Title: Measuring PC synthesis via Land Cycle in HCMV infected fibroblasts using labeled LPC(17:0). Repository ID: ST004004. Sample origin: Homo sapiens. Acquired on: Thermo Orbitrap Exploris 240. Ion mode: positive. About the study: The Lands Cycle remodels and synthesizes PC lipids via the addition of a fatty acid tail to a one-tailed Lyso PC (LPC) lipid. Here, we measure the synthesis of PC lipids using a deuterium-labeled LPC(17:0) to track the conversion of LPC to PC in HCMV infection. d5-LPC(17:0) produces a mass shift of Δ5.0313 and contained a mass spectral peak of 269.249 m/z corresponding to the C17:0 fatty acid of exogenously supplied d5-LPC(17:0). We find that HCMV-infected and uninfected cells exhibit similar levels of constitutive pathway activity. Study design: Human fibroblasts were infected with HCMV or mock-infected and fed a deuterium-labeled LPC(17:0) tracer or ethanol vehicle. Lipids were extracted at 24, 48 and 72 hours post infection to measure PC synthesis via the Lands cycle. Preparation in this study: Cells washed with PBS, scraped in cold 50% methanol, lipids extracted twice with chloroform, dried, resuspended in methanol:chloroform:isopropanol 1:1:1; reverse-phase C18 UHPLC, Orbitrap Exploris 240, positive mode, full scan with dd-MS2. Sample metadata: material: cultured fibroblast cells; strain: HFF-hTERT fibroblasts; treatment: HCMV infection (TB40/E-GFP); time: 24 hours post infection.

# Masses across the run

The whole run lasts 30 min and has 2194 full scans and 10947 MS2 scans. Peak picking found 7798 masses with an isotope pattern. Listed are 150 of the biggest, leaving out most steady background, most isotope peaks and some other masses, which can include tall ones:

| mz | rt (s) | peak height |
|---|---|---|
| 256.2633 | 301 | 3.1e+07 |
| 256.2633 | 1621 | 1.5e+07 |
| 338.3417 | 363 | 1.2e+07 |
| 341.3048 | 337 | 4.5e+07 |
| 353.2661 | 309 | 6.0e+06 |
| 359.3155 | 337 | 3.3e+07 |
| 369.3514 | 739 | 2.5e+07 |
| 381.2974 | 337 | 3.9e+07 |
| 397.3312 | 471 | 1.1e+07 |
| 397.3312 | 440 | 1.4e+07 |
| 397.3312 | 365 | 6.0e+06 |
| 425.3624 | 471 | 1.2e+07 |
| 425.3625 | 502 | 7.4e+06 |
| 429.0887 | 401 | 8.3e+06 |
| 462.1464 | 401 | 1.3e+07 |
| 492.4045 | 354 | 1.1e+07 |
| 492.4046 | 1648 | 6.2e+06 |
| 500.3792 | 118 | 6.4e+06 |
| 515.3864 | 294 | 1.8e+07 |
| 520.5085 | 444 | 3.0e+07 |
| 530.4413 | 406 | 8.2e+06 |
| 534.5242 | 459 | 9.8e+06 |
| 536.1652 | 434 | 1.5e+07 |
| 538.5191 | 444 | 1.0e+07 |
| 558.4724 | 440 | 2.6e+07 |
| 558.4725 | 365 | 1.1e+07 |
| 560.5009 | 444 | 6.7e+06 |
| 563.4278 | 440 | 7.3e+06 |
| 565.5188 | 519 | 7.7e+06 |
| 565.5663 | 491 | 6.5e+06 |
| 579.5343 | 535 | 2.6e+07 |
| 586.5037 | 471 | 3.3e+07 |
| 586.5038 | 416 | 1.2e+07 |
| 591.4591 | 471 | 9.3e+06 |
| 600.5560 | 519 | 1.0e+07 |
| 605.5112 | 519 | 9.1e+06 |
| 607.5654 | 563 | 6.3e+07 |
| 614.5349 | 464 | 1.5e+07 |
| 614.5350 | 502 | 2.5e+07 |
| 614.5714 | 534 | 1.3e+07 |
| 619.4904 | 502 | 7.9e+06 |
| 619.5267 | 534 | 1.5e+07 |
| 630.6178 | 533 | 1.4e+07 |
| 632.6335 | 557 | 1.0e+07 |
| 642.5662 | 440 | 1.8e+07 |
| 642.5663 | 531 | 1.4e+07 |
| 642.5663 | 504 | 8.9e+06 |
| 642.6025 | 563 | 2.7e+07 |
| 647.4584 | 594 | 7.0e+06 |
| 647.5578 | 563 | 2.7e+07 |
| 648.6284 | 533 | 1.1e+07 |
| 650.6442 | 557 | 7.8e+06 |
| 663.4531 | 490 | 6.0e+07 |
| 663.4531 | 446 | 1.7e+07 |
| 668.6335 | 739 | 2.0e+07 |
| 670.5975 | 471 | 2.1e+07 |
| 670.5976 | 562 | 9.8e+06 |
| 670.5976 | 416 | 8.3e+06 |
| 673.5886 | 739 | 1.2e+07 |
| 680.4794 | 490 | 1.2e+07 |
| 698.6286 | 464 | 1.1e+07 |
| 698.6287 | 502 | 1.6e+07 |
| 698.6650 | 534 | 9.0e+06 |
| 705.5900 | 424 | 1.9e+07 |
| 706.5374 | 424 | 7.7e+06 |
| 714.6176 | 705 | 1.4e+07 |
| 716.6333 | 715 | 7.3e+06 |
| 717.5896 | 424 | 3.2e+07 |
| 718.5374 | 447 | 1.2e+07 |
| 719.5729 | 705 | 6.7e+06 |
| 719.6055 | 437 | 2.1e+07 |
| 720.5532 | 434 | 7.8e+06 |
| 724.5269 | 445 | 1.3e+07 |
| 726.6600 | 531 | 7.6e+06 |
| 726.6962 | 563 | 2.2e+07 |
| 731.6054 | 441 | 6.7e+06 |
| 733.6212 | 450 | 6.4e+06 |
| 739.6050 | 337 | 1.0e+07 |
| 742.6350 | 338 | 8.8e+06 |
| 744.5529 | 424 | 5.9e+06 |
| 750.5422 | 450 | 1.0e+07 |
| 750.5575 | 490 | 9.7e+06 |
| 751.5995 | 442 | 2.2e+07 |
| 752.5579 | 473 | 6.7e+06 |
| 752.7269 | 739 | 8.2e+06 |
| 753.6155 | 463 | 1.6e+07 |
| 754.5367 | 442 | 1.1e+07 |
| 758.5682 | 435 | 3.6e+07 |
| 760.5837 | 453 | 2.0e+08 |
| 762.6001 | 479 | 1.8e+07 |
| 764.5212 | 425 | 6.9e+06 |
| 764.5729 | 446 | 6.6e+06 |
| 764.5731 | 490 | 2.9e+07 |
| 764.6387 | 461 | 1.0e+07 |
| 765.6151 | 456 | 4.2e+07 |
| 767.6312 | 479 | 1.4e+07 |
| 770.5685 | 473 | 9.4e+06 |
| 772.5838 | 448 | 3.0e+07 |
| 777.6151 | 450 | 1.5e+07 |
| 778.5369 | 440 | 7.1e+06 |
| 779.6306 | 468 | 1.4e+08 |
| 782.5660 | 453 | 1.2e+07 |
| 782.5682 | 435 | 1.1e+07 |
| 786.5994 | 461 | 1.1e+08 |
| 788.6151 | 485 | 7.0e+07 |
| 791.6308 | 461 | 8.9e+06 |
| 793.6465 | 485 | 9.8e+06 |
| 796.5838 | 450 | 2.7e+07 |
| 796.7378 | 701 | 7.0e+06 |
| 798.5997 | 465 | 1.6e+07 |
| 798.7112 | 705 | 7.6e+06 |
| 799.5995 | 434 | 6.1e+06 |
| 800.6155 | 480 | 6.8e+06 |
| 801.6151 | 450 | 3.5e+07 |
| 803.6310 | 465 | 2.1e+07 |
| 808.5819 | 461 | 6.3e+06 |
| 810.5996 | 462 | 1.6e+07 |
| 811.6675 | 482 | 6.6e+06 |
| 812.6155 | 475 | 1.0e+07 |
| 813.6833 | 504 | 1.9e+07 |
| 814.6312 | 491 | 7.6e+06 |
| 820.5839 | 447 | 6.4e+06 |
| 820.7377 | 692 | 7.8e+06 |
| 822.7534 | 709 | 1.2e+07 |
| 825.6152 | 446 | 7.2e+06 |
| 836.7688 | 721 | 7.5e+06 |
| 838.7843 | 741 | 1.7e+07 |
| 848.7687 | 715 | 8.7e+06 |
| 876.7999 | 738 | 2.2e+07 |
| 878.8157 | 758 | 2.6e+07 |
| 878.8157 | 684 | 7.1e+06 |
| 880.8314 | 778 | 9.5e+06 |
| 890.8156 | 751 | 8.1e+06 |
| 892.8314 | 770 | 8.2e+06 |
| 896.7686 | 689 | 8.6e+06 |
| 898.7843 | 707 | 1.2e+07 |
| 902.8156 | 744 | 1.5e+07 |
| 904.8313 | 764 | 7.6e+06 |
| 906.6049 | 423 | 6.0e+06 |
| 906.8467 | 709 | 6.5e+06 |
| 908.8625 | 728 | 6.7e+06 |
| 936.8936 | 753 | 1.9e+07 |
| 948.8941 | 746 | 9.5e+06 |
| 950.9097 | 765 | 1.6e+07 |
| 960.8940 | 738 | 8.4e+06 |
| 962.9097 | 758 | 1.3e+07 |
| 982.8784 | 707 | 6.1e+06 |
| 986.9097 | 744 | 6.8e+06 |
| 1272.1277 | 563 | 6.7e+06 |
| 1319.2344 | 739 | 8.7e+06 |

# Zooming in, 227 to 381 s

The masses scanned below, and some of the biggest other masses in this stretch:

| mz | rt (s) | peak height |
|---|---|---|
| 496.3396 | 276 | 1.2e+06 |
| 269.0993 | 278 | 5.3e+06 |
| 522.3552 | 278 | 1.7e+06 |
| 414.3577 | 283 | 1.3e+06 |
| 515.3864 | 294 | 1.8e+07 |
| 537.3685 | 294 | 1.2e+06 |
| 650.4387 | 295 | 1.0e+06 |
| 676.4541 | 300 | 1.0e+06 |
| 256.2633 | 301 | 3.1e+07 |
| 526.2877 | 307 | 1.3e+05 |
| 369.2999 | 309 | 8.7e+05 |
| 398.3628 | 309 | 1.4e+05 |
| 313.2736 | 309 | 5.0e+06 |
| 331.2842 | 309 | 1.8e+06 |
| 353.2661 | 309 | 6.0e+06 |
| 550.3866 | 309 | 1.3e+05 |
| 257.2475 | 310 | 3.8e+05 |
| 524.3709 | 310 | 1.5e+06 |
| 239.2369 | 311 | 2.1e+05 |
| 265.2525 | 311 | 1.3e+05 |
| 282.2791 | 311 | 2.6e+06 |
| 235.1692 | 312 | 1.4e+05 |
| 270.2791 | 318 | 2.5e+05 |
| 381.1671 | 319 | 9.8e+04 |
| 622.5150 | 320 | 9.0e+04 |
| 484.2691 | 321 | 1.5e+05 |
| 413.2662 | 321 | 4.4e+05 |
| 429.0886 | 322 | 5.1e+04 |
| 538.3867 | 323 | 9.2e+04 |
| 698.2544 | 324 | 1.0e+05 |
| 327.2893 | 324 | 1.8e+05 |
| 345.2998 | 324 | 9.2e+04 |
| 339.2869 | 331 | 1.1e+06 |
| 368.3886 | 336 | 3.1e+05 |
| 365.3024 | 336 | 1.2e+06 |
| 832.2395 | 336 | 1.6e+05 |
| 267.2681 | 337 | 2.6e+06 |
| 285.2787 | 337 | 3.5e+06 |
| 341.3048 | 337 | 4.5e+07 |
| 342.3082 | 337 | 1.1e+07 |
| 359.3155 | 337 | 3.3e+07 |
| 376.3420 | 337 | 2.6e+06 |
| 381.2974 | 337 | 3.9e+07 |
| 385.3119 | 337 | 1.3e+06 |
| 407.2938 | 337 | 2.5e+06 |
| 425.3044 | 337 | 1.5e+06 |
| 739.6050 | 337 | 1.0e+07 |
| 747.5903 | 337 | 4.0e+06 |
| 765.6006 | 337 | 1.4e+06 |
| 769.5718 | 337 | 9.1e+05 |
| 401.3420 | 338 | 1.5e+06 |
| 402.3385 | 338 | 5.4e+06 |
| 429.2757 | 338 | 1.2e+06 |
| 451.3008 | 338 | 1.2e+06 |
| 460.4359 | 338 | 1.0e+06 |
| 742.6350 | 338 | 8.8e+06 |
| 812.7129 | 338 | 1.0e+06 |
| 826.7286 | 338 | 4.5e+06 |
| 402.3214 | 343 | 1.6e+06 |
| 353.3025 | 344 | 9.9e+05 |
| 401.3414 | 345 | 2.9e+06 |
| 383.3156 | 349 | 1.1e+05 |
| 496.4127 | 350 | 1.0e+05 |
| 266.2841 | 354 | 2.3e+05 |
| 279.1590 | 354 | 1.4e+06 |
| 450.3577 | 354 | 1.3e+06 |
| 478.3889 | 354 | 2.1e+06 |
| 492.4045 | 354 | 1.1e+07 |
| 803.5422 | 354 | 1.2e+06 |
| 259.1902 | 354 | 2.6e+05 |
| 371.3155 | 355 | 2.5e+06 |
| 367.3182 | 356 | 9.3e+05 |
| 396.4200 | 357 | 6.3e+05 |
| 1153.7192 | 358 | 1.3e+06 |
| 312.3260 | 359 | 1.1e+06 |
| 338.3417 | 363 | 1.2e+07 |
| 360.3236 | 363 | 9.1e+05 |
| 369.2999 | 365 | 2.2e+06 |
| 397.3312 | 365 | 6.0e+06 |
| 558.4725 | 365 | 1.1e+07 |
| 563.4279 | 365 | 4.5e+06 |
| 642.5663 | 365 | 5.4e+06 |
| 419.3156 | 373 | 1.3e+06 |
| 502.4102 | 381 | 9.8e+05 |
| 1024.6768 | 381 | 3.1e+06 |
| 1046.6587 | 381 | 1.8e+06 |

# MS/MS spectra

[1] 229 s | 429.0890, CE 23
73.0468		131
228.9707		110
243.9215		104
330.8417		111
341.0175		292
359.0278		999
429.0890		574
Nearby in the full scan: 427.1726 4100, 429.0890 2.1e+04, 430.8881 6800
Reads as siloxane background ion. Estimated probability 0.95.

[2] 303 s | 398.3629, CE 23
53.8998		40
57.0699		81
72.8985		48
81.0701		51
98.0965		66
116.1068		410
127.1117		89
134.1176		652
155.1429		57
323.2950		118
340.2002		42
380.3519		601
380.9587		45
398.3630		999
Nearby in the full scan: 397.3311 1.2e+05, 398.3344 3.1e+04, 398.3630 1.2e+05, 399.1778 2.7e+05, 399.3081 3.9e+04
Tentatively the lipid FA 18:1 amide of diisopropanolamine (C24H47NO3, [M+H]+). Estimated probability 0.62.
Annotated peaks:
  m/z 57.0699 C4H9+
  m/z 81.0701 C6H9+
  m/z 98.0965 C6H12N+
  m/z 116.1068 C6H14NO+
  m/z 127.1117 C8H15O+
  m/z 134.1176 C6H16NO2+
  m/z 155.1429 C10H19O+
  m/z 323.2950 C21H39O2+ (loss of C3H9NO)
  m/z 380.3519 C24H46NO2+ (loss of H2O)
  m/z 398.3630 precursor

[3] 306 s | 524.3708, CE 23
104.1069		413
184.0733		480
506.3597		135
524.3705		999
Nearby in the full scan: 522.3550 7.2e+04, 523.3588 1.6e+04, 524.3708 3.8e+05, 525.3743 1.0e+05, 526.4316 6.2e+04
[M+H]+ of LPC 18:0, C26H54NO7P (rule-based lipid annotation). The spectrum gives chain length, not branching or attachment site.
Annotated peaks:
  m/z 104.1069 C5H14NO+
  m/z 184.0733 C5H15NO4P+
  m/z 506.3597 C26H53NO6P+ (loss of H2O)
  m/z 524.3705 precursor

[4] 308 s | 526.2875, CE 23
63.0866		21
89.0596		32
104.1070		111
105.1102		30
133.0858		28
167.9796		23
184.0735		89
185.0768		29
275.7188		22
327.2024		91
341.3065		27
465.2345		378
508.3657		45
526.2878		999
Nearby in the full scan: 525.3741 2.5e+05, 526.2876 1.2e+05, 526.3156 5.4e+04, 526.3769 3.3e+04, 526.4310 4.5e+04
Tentative formulas, best first: C27H41N3NaO6+ 0.08. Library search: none. The spectrum may be mixed.

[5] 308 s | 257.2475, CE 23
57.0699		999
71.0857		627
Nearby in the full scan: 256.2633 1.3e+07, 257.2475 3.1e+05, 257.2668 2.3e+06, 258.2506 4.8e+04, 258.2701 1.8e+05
Ion formula C16H33O2+; adduct and structure open. May be an in-source fragment. Estimated probability 1.00.
Annotated peaks:
  m/z 57.0699 C4H9+
  m/z 71.0857 C5H11+

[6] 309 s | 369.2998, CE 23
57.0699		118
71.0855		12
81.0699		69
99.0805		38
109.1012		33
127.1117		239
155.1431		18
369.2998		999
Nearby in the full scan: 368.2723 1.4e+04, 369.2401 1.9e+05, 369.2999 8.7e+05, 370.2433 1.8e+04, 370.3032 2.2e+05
Ion formula C22H41O4+; adduct and structure open. Estimated probability 1.00. Class: Fatty Acyls.
Annotated peaks:
  m/z 57.0699 C4H9+
  m/z 71.0855 C5H11+
  m/z 81.0699 C6H9+
  m/z 99.0805 C6H11O+
  m/z 109.1012 C8H13+
  m/z 127.1117 C8H15O+
  m/z 155.1431 C10H19O+
  m/z 369.2998 precursor

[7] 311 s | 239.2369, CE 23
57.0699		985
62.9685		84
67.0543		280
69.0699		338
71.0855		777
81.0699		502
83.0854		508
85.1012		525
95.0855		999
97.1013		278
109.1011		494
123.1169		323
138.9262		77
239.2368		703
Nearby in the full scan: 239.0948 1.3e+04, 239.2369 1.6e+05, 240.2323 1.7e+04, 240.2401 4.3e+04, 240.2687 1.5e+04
Ion formula C16H31O+; adduct and structure open. Estimated probability 1.00. Class: Fatty Acyls.
Annotated peaks:
  m/z 57.0699 C4H9+
  m/z 67.0543 C5H7+
  m/z 69.0699 C5H9+
  m/z 71.0855 C5H11+
  m/z 81.0699 C6H9+
  m/z 83.0854 C6H11+
  m/z 85.1012 C6H13+
  m/z 95.0855 C7H11+
  m/z 97.1013 C7H13+
  m/z 109.1011 C8H13+
  m/z 123.1169 C9H15+
  m/z 239.2368 precursor

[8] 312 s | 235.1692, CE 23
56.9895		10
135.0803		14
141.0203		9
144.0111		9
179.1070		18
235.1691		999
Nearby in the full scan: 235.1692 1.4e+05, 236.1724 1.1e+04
Ion formula C15H23O2+; adduct and structure open. Estimated probability 0.93.
Possible structures for C15H22O2 [M+H]+ (probability):
  5-methoxy-2,3,4-trimethyl-6-(3-methylbut-2-enyl)phenol, COc1c(C)c(C)c(C)c(O)c1CC=C(C)C, p=0.14
  none of these, p=0.86
Annotated peaks:
  m/z 135.0803 C9H11O+
  m/z 179.1070 C11H15O2+ (loss of C4H8)
  m/z 235.1691 precursor

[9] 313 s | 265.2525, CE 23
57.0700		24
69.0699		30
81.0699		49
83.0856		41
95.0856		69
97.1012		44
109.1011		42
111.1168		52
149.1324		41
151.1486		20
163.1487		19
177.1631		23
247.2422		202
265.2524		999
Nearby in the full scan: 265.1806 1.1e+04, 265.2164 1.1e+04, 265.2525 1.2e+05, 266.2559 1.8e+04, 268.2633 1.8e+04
Ion formula C18H33O+; adduct and structure open. Estimated probability 1.00.
Annotated peaks:
  m/z 57.0700 C4H9+
  m/z 69.0699 C5H9+
  m/z 81.0699 C6H9+
  m/z 83.0856 C6H11+
  m/z 95.0856 C7H11+
  m/z 97.1012 C7H13+
  m/z 109.1011 C8H13+
  m/z 111.1168 C8H15+
  m/z 149.1324 C11H17+
  m/z 151.1486 C11H19+
  m/z 163.1487 C12H19+
  m/z 177.1631 C13H21+ (loss of C5H12O)
  m/z 247.2422 C18H31+ (loss of H2O)
  m/z 265.2524 precursor

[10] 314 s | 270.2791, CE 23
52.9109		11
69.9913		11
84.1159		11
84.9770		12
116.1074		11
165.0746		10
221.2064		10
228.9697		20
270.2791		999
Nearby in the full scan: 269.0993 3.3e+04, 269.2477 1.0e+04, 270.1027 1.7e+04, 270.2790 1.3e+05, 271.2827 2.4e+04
Ion formula probably C17H36NO+. This scan alone may not settle the call.

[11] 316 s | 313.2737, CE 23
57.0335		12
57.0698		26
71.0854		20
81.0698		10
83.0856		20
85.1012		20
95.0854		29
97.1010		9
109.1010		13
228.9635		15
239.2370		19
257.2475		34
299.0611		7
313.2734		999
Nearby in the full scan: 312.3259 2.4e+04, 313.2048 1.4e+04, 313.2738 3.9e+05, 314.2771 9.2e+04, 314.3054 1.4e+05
Likely the lipid MG 16:0 (C19H38O4, [M+H-H2O]+). Estimated probability 0.85.
Annotated peaks:
  m/z 57.0335 C3H5O+
  m/z 57.0698 C4H9+
  m/z 71.0854 C5H11+
  m/z 81.0698 C6H9+
  m/z 83.0856 C6H11+
  m/z 85.1012 C6H13+
  m/z 95.0854 C7H11+
  m/z 97.1010 C7H13+
  m/z 109.1010 C8H13+
  m/z 239.2370 C16H31O+ (loss of C3H6O2)
  m/z 257.2475 C16H33O2+ (loss of C3H4O)
  m/z 313.2734 precursor

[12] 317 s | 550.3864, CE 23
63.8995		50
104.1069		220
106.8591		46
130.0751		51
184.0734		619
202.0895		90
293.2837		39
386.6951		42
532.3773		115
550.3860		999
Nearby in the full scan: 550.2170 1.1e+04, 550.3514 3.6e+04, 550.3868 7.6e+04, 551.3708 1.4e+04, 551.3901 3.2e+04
LPC 20:1, C28H56NO7P, [M+H]+; lysophosphatidylcholine by its class-specific fragments.
Annotated peaks:
  m/z 104.1069 C5H14NO+
  m/z 184.0734 C5H15NO4P+
  m/z 293.2837 C20H37O+
  m/z 532.3773 C28H55NO6P+ (loss of H2O)
  m/z 550.3860 precursor

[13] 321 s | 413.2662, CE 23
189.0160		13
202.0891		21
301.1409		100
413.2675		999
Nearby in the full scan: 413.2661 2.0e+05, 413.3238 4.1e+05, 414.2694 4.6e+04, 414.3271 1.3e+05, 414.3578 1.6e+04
Ion formula C24H38NaO4+; adduct and structure open. Estimated probability 0.92.
Annotated peaks:
  m/z 189.0160 C8H6NaO4+
  m/z 301.1409 C16H22NaO4+
  m/z 413.2675 precursor

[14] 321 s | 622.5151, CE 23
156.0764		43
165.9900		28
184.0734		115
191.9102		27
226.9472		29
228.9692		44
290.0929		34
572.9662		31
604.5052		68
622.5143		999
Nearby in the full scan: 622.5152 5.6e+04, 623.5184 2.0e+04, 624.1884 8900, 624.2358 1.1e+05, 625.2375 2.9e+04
Mass differences fit H2O to 604.5052. Tentative formulas, best first: C34H73NO6P+ 0.39. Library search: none.

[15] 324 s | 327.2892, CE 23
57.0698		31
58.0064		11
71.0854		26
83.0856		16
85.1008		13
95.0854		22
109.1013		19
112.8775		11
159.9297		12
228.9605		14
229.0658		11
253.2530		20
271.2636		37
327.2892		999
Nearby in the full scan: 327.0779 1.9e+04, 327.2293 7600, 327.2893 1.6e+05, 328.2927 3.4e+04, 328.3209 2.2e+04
Ion formula C20H39O3+; adduct and structure open. Estimated probability 1.00. Class: Glycerolipids.
Annotated peaks:
  m/z 57.0698 C4H9+
  m/z 71.0854 C5H11+
  m/z 83.0856 C6H11+
  m/z 85.1008 C6H13+
  m/z 95.0854 C7H11+
  m/z 109.1013 C8H13+
  m/z 253.2530 C17H33O+ (loss of C3H6O2)
  m/z 271.2636 C17H35O2+ (loss of C3H4O)
  m/z 327.2892 precursor

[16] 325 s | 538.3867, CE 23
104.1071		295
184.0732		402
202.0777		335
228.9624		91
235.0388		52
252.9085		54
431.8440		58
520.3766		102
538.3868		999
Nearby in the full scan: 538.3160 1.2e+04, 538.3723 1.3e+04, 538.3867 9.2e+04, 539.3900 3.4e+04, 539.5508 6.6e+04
lysophosphatidylcholine; LPC 19:0; C27H56NO7P; [M+H]+.
Annotated peaks:
  m/z 104.1071 C5H14NO+
  m/z 184.0732 C5H15NO4P+
  m/z 520.3766 C27H55NO6P+ (loss of H2O)
  m/z 538.3868 precursor

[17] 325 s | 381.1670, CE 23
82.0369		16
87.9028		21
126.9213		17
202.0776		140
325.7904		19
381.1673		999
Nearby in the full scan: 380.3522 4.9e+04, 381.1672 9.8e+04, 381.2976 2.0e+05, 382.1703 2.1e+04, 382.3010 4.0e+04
Tentative formulas, best first: C16H30O8P+ 0.14. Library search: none. The spectrum may be mixed.

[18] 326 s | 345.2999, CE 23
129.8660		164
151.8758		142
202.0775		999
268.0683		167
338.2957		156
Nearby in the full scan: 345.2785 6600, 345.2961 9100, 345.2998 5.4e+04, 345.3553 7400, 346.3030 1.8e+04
Ion formula probably C20H41O4+. Another ion of the same compound would help confirm this. Some main peaks are unassigned, so the spectrum may be mixed.

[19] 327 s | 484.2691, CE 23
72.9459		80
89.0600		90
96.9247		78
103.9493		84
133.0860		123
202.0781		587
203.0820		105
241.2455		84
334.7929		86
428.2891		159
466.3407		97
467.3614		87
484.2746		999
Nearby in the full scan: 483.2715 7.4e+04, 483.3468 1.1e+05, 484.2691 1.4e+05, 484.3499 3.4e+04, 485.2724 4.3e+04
No formula scored well. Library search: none.

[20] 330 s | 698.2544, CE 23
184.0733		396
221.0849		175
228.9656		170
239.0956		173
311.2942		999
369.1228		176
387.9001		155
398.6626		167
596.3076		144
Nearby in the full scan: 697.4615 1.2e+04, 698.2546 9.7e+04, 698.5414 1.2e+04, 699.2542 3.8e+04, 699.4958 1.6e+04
No formula scored well. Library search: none.

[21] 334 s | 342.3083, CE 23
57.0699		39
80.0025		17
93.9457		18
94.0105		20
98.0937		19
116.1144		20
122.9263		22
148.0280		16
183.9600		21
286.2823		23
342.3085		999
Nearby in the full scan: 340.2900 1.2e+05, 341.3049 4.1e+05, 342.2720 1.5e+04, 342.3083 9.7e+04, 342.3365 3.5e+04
Ion formula probably C21H41O3+. The selected precursor is its M+1 isotope peak.

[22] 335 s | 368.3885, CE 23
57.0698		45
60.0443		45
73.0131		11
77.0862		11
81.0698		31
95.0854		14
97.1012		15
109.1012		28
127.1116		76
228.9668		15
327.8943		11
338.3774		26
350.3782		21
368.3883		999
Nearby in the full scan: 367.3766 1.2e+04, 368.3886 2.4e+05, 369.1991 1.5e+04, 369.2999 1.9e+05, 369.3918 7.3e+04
Ion formula probably C24H50NO+. Estimated probability 0.79.
Annotated peaks:
  m/z 57.0698 C4H9+
  m/z 60.0443 C2H6NO+
  m/z 81.0698 C6H9+
  m/z 95.0854 C7H11+
  m/z 97.1012 C7H13+
  m/z 109.1012 C8H13+
  m/z 127.1116 C8H15O+
  m/z 338.3774 C23H48N+ (loss of CH2O)
  m/z 350.3782 C24H48N+ (loss of H2O)
  m/z 368.3883 precursor

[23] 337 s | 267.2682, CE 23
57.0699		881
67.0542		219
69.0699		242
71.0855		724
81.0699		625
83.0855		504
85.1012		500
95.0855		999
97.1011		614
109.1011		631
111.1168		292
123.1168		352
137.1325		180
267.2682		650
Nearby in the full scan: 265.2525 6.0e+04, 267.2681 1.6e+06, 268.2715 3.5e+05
Ion formula C18H35O+; adduct and structure open. Estimated probability 1.00. Class: Fatty Acyls.
Annotated peaks:
  m/z 57.0699 C4H9+
  m/z 67.0542 C5H7+
  m/z 69.0699 C5H9+
  m/z 71.0855 C5H11+
  m/z 81.0699 C6H9+
  m/z 83.0855 C6H11+
  m/z 85.1012 C6H13+
  m/z 95.0855 C7H11+
  m/z 97.1011 C7H13+
  m/z 109.1011 C8H13+
  m/z 111.1168 C8H15+
  m/z 123.1168 C9H15+
  m/z 137.1325 C10H17+
  m/z 267.2682 precursor

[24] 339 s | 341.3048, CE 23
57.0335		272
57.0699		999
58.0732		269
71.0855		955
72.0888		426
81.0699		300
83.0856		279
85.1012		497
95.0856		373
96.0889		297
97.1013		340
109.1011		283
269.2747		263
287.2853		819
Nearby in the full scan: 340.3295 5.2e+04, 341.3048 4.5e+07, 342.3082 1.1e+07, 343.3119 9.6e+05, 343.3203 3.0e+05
Ion formula C21H41O3+; adduct and structure open. Estimated probability 0.97.
Possible structures for C21H40O3 [M+H]+ (probability):
  Glycidyl stearate, CCCCCCCCCCCCCCCCCC(=O)OCC1CO1, p=0.15
  none of these, p=0.85
Annotated peaks:
  m/z 57.0335 C3H5O+
  m/z 57.0699 C4H9+
  m/z 71.0855 C5H11+
  m/z 81.0699 C6H9+
  m/z 83.0856 C6H11+
  m/z 85.1012 C6H13+
  m/z 95.0856 C7H11+
  m/z 97.1013 C7H13+
  m/z 109.1011 C8H13+

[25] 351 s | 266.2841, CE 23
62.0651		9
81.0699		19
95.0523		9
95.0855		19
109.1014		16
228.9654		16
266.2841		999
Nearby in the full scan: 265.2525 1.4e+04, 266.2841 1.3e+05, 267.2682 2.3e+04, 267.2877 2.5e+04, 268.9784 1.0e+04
Ion formula C18H36N+; adduct and structure open. Estimated probability 1.00.
Annotated peaks:
  m/z 81.0699 C6H9+
  m/z 95.0855 C7H11+
  m/z 109.1014 C8H13+
  m/z 266.2841 precursor

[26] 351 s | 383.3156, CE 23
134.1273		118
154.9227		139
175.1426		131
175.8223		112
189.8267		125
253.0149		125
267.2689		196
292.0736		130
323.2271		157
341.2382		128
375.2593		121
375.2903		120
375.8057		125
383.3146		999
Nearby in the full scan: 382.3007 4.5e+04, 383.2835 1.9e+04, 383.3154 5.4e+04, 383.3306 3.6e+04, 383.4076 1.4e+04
Ion formula probably C23H43O4+. This scan alone may not settle the call. The spectrum may be mixed.

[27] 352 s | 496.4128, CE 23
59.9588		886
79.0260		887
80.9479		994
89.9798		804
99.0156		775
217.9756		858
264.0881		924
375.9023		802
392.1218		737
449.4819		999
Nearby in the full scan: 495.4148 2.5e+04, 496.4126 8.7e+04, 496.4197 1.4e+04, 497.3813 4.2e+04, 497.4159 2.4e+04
Ion formula probably C31H55NNaO2+. Another ion of the same compound would help confirm this. Some main peaks are unassigned, so the spectrum may be mixed.

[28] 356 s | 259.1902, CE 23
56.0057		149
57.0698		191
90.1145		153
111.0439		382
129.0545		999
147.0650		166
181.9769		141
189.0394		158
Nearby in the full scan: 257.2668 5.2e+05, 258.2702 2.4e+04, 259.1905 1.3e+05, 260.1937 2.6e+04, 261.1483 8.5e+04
Likely formula C14H26O4 ([M+H]+, ion C14H27O4+). Estimated probability 0.94. Class: Fatty Acyls.
Possible structures for C14H26O4 [M+H]+ (probability):
  Diisobutyl adipate, CC(C)COC(=O)CCCCC(=O)OCC(C)C, p=0.29
  dibutyladipate, CCCCOC(=O)CCCCC(=O)OCCCC, p=0.07
  Mono(2-ethylhexyl) adipate, CCCCC(CC)COC(=O)CCCCC(=O)O, p=0.05
  none of these, p=0.59
Annotated peaks:
  m/z 57.0698 C4H9+
  m/z 111.0439 C6H7O2+
  m/z 129.0545 C6H9O3+
  m/z 147.0650 C6H11O4+

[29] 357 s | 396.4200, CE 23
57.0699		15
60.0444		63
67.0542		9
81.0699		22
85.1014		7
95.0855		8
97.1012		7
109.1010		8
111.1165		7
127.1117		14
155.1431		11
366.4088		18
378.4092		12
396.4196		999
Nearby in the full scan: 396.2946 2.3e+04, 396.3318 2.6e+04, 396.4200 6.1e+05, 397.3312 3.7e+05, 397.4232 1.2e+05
Ion formula probably C26H54NO+. Estimated probability 0.61.
Annotated peaks:
  m/z 57.0699 C4H9+
  m/z 60.0444 C2H6NO+
  m/z 67.0542 C5H7+
  m/z 81.0699 C6H9+
  m/z 85.1014 C6H13+
  m/z 95.0855 C7H11+
  m/z 97.1012 C7H13+
  m/z 109.1010 C8H13+
  m/z 111.1165 C8H15+
  m/z 127.1117 C8H15O+
  m/z 155.1431 C10H19O+
  m/z 366.4088 C25H52N+ (loss of CH2O)
  m/z 378.4092 C26H52N+ (loss of H2O)
  m/z 396.4196 precursor

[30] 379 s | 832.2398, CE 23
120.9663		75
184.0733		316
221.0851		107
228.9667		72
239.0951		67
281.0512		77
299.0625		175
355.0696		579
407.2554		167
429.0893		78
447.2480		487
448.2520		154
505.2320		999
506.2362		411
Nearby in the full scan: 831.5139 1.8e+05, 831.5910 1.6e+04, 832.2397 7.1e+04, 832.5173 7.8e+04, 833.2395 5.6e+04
Reads as siloxane background ion. This scan alone may not settle the call. Estimated probability 0.93. The spectrum may be mixed.

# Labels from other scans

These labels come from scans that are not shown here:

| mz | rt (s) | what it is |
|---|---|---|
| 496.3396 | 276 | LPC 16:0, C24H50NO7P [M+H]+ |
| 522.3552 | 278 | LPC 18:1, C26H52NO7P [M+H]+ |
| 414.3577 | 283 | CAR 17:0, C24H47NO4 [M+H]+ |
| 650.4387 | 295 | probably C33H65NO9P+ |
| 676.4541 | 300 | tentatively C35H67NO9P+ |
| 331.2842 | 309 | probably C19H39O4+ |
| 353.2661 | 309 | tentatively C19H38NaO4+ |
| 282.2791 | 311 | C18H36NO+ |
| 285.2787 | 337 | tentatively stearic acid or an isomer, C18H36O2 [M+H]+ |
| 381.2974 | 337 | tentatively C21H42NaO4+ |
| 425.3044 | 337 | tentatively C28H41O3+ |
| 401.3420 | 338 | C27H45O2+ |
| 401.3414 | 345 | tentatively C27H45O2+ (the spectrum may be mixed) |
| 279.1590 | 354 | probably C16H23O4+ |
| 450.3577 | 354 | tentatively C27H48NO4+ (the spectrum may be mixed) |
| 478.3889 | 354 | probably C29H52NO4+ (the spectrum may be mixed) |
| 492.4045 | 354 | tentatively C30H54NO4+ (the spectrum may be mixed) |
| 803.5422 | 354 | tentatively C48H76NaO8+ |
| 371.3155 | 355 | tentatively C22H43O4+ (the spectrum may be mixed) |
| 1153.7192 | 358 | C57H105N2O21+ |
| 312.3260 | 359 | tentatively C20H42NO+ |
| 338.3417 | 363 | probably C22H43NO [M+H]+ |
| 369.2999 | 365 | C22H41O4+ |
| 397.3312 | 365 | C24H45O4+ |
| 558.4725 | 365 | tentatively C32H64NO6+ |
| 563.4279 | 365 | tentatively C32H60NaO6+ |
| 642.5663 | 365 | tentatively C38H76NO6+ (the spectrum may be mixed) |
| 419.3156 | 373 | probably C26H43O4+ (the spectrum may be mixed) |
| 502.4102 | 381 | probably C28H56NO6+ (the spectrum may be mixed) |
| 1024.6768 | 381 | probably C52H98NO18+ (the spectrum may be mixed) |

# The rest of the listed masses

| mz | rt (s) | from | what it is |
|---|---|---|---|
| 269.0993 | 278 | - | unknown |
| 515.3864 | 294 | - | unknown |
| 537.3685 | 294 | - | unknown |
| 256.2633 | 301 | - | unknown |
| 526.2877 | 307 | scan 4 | unknown |
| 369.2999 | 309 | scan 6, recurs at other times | C22H41O4+ (perhaps background, or a peak's tail) |
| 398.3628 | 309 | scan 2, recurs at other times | tentatively FA 18:1 amide of diisopropanolamine, C24H47NO3 [M+H]+, usually a lab contaminant (perhaps background, or a peak's tail) |
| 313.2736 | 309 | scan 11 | likely MG 16:0, C19H38O4 [M+H-H2O]+ |
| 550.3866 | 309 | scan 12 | LPC 20:1, C28H56NO7P [M+H]+ |
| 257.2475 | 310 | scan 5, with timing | C16H33O2+, probably an in-source fragment of the molecule that gives 313.2736 (likely MG 16:0) |
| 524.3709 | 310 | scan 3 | LPC 18:0, C26H54NO7P [M+H]+ |
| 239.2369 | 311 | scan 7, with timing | C16H31O+, probably an in-source fragment of the molecule that gives 313.2736 (likely MG 16:0) |
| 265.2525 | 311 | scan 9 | C18H33O+ |
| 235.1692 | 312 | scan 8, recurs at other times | C15H23O2+ (perhaps background, or a peak's tail) |
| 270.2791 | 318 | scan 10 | tentatively C17H36NO+ |
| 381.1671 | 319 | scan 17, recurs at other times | unknown (perhaps background, or a peak's tail) |
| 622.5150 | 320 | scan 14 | unknown |
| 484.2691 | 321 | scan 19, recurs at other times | unknown (perhaps background, or a peak's tail) |
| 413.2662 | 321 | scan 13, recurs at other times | C24H38NaO4+ (perhaps background, or a peak's tail) |
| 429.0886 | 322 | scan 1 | probably a siloxane background ion |
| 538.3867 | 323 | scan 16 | LPC 19:0, C27H56NO7P [M+H]+ |
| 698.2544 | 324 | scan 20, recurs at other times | unknown (perhaps background, or a peak's tail) |
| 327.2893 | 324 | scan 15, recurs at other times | C20H39O3+ (perhaps background, or a peak's tail) |
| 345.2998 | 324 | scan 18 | tentatively C20H41O4+ (the spectrum may be mixed) |
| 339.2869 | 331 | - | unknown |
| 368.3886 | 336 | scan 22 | tentatively C24H50NO+ |
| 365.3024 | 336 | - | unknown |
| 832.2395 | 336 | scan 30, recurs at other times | probably a siloxane background ion (perhaps background, or a peak's tail) |
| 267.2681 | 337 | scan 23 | C18H35O+ |
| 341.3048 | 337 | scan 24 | C21H41O3+ |
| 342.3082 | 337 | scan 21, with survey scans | probably an isotope peak of 341.3048 |
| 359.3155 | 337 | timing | probably [M+H]+ of the molecule that gives 381.2974 (tentatively C21H42O4) |
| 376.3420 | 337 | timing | probably [M+NH4]+ of the molecule that gives 381.2974 (tentatively C21H42O4) |
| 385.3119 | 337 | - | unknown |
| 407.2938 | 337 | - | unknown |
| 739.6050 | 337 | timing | probably [2M+Na]+ of the molecule that gives 381.2974 (tentatively C21H42O4) |
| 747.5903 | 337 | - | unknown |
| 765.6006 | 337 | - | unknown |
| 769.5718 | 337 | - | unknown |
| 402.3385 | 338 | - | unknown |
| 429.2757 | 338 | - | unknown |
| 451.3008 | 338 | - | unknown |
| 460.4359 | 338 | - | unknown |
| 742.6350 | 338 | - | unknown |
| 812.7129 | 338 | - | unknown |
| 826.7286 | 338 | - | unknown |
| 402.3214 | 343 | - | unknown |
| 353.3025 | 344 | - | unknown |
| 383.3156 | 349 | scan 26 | tentatively C23H43O4+ (the spectrum may be mixed) |
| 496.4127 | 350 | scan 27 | tentatively C31H55NNaO2+ (the spectrum may be mixed) |
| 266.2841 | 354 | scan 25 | C18H36N+ |
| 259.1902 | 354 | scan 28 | probably C14H26O4 [M+H]+ |
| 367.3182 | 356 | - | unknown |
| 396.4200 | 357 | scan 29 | tentatively C26H54NO+ |
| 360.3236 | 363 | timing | probably [M+Na]+ of the molecule that gives 338.3417 (C22H43NO) |
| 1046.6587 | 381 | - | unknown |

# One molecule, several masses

- At 309 s, 3 masses probably come from one molecule, likely MG 16:0 (C19H38O4): 313.2736 [M+H-H2O]+, 239.2369 fragment and 257.2475 fragment.
- At 337 s, 4 masses probably come from one molecule, C21H42O4: 381.2974 [M+Na]+, 359.3155 [M+H]+, 376.3420 [M+NH4]+ and 739.6050 [2M+Na]+.
- At 363 s, 2 masses probably come from one molecule, C22H43NO: 338.3417 [M+H]+ and 360.3236 [M+Na]+.